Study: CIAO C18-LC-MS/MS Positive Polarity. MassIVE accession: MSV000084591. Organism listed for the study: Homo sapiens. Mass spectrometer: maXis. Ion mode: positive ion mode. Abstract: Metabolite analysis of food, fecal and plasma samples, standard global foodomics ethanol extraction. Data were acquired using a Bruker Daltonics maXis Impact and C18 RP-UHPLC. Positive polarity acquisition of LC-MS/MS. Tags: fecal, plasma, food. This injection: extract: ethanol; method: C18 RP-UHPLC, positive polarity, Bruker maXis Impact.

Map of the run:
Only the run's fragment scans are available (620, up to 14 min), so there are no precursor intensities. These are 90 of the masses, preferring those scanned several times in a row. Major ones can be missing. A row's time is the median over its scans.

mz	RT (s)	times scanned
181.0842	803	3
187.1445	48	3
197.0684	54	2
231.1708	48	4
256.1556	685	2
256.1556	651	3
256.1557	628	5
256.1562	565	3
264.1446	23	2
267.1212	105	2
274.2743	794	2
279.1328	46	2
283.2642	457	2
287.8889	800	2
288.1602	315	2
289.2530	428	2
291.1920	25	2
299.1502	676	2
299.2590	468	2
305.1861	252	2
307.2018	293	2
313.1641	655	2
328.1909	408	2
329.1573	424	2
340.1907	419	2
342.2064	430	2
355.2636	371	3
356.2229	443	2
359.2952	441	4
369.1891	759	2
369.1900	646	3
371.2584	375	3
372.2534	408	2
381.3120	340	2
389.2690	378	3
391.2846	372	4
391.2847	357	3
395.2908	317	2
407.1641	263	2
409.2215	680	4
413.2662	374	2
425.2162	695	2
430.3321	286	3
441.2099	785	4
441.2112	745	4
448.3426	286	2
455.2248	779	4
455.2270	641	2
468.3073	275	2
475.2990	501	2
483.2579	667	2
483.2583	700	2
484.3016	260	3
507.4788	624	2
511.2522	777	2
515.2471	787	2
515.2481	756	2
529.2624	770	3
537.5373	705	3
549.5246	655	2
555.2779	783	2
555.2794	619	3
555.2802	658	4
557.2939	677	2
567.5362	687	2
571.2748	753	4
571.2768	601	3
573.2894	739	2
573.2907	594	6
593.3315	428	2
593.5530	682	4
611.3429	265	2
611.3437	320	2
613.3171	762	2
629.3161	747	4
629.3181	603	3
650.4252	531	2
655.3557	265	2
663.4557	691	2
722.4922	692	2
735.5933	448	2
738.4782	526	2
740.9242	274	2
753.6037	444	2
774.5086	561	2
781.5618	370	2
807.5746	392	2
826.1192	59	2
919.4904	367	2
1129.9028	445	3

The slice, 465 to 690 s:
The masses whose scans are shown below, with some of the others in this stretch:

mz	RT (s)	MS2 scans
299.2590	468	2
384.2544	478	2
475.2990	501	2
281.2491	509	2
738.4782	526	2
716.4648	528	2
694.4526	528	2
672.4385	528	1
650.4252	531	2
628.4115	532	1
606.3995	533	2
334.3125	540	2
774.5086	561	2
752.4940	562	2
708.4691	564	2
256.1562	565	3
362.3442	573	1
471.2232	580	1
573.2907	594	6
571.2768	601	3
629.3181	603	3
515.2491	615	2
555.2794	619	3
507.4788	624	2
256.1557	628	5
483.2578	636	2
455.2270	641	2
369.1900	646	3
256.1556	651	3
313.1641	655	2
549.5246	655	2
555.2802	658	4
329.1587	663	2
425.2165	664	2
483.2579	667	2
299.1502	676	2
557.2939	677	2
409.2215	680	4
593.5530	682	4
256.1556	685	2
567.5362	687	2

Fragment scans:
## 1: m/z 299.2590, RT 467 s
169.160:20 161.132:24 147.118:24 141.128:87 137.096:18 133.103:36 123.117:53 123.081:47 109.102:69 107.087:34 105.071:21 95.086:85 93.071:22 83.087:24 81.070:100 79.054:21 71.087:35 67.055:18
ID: The ion is C18H35O3+. Class: Fatty Acyls.
Peak assignments: 169.160 = C11H21O+ loss of C7H14O2 | 161.132 = C12H17+ | 141.128 = C9H17O+ loss of C9H18O2 | 137.096 = C9H13O+ | 123.117 = C9H15+ loss of C9H20O3 | 109.102 = C8H13+ loss of C10H22O3 | 107.087 = C8H11+ | 105.071 = C8H9+ | 95.086 = C7H11+ | 81.070 = C6H9+ | 79.054 = C6H7+

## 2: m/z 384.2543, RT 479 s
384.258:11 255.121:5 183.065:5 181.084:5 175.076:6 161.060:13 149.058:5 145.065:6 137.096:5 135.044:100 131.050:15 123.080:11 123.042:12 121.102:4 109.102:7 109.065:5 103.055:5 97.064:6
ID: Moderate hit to guineensine, CC(C)CNC(=O)C=CC=CCCCCCCC=Cc1ccc2c(c1)OCO2; C24H33NO3 as [M+H]+. The formula is firmer than the structure. Chain isomers are possible.
Peak assignments: 384.258 = precursor | 175.076 = C11H11O2+ | 161.060 = C10H9O2+ | 145.065 = C10H9O+ | 135.044 = C8H7O2+ | 131.050 = C9H7O+ | 103.055 = C8H7+

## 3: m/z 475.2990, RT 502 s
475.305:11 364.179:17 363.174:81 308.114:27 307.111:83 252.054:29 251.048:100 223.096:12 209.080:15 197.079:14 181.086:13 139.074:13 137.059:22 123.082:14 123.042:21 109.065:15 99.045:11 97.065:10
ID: C28H44O4P+; most likely C28H43O4P as [M+H]+. No structure assigned. This scan alone may not settle the call.
Candidates for C28H43O4P [M+H]+, with the chance of each: bis(2,4-ditert-butylphenyl) hydrogen phosphate, CC(C)(C)c1ccc(OP(=O)(O)Oc2ccc(C(C)(C)C)cc2C(C)(C)C)c(C(C)(C)C)c1: 0.32 | bis(2,6-ditert-butylphenyl) hydrogen phosphate, CC(C)(C)c1cccc(C(C)(C)C)c1OP(=O)(O)Oc1c(C(C)(C)C)cccc1C(C)(C)C: 0.05 | bis(4-tert-butylphenyl) 2-ethylhexyl phosphate, CCCCC(CC)COP(=O)(Oc1ccc(C(C)(C)C)cc1)Oc1ccc(C(C)(C)C)cc1: 0.03 | something else: 0.60
Peak assignments: 363.174 = C20H28O4P+ loss of C8H16 | 307.111 = C16H20O4P+ loss of C12H24 | 252.054 = C12H13O4P+• | 251.048 = C12H12O4P+ | 109.065 = C7H9O+ | 97.065 = C6H9O+

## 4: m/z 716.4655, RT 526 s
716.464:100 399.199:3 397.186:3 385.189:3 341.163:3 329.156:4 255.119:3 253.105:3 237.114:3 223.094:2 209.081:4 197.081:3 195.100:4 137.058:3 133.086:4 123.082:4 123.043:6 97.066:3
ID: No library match. Formula: undetermined. Small ions: 133.086 C6H13O3+. Often a marker: 133.086 (polyethylene glycol unit); isomers are possible.

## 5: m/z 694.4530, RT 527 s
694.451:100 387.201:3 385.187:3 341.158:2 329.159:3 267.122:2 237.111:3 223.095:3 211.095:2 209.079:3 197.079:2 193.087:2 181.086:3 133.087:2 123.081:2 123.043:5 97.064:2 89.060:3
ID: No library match. Formula: undetermined. Small ions: 133.087 C6H13O3+, 89.060 C4H9O2+. Often a marker: 133.087 (polyethylene glycol unit), 89.060 (polyethylene glycol unit); isomers are possible.

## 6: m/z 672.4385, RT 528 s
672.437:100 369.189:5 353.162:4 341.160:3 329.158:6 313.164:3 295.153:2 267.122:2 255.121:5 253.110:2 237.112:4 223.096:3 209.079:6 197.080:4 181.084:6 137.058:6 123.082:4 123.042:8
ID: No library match. Formula: undetermined.

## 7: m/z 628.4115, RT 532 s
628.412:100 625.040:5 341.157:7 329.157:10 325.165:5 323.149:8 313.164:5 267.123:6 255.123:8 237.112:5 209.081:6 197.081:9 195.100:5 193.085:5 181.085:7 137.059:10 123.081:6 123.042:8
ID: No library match. Formula: undetermined.

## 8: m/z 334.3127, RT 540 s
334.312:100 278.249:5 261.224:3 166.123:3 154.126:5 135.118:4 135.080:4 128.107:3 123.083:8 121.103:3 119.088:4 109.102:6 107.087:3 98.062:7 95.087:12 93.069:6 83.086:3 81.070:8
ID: Best ion formula, uncertain: C22H40NO+. This scan alone may not settle the call.

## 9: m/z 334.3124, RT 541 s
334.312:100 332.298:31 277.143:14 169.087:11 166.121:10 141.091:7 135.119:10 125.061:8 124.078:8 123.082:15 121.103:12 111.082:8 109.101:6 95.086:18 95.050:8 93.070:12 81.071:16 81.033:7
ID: Best ion formula, uncertain: C22H40NO+. This scan alone may not settle the call.

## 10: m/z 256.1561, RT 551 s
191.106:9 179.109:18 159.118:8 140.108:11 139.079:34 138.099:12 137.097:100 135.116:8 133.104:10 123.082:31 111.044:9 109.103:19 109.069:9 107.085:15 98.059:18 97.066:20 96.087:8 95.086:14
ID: Best ion formula, uncertain: C13H22NO4+. This scan alone may not settle the call.
Peak assignments: 159.118 = C12H15+ | 140.108 = C8H14NO+ loss of C5H8O3 | 137.097 = C9H13O+ loss of C4H9NO3 | 111.044 = C6H7O2+ loss of C7H15NO2 | 107.085 = C8H11+ loss of C5H11NO4 | 98.059 = C5H8NO+ loss of C8H14O3 | 97.066 = C6H9O+ loss of C7H13NO3 | 95.086 = C7H11+ loss of C6H11NO4

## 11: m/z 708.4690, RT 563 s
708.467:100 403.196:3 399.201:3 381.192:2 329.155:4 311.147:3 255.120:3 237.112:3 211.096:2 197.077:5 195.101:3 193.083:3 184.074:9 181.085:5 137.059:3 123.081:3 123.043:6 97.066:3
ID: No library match. Formula: undetermined.

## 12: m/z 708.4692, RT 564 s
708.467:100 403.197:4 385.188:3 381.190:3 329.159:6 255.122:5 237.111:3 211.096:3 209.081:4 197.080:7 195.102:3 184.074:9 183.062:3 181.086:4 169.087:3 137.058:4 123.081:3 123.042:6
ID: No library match. Formula: undetermined.

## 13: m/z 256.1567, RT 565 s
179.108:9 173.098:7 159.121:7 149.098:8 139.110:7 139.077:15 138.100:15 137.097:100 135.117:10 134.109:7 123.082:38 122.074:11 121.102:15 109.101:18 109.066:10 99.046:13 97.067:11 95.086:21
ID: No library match. Formula: undetermined. Small ions: 137.097 C9H13O+, 135.117 C10H15+, 121.102 C9H13+, 109.101 C8H13+, 109.066 C7H9O+, 95.086 C7H11+.

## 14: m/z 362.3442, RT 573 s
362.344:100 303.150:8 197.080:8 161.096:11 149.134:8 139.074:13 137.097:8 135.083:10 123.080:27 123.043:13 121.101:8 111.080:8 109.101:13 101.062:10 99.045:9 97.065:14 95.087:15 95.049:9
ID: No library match. Formula: undetermined. Small ions: 137.097 C9H13O+, 121.101 C9H13+, 109.101 C8H13+.

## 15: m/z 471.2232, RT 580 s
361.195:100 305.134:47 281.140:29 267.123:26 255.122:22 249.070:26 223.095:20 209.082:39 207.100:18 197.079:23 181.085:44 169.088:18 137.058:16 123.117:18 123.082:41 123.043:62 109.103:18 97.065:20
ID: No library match. Formula: undetermined. Small ions: 123.117 C9H15+, 97.065 C6H9O+.

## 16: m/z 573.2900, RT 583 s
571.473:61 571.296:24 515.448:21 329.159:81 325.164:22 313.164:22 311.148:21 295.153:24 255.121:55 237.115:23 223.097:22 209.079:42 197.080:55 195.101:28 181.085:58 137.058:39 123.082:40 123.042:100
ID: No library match. Formula: undetermined.

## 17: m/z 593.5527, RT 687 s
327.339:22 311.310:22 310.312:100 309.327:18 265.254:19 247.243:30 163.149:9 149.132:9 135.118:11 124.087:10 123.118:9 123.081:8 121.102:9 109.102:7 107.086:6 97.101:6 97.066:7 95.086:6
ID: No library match. Formula: undetermined. Small ions: 163.149 C12H19+, 149.132 C11H17+, 135.118 C10H15+, 124.087 C6H10N3+, 123.118 C9H15+, 109.102 C8H13+, 107.086 C8H11+, 97.101 C7H13+, 97.066 C6H9O+, 95.086 C7H11+.

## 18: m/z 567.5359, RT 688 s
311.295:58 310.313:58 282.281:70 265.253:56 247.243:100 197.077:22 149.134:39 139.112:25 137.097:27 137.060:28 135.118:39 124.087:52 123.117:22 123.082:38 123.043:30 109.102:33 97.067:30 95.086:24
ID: Best ion formula, uncertain: C36H71O4+.
Peak assignments: 311.295 = C20H39O2+ | 265.253 = C18H33O+ | 247.243 = C18H31+ | 149.134 = C11H17+ | 139.112 = C9H15O+ | 137.097 = C9H13O+ | 135.118 = C10H15+ | 123.117 = C9H15+ | 109.102 = C8H13+ | 95.086 = C7H11+

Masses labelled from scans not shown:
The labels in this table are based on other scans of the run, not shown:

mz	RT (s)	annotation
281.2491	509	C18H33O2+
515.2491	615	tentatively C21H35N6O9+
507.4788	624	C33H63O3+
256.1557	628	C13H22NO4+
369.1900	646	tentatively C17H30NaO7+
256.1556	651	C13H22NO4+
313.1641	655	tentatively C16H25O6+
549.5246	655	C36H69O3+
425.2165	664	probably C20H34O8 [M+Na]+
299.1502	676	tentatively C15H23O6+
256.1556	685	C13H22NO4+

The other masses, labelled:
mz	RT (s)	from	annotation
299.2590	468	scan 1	C18H35O3+
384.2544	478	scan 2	tentatively guineensine or an isomer, C24H33NO3 [M+H]+
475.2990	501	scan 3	probably C28H43O4P [M+H]+
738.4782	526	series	probably a PEG-type polymer or detergent, one of a series 44.026 Da apart in neutral mass
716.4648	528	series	probably a PEG-type polymer or detergent, one of a series 44.026 Da apart in neutral mass
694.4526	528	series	probably a PEG-type polymer or detergent, one of a series 44.026 Da apart in neutral mass
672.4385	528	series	probably a PEG-type polymer or detergent, one of a series 44.026 Da apart in neutral mass
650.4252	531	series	probably a PEG-type polymer or detergent, one of a series 44.026 Da apart in neutral mass
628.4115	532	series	probably a PEG-type polymer or detergent, one of a series 44.026 Da apart in neutral mass
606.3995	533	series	probably a PEG-type polymer or detergent, one of a series 44.026 Da apart in neutral mass
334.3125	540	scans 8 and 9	tentatively C22H40NO+
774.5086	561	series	probably a PEG-type polymer or detergent, one of a series 44.026 Da apart in neutral mass
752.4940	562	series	probably a PEG-type polymer or detergent, one of a series 44.026 Da apart in neutral mass
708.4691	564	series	probably a PEG-type polymer or detergent, one of a series 44.026 Da apart in neutral mass
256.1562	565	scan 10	tentatively C13H22NO4+
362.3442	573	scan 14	unknown
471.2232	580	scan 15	unknown
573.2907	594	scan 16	unknown
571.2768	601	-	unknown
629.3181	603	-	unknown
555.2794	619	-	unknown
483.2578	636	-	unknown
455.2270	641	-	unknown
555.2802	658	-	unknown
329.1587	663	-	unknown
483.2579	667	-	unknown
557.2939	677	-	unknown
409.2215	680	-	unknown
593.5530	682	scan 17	unknown
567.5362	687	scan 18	tentatively C36H71O4+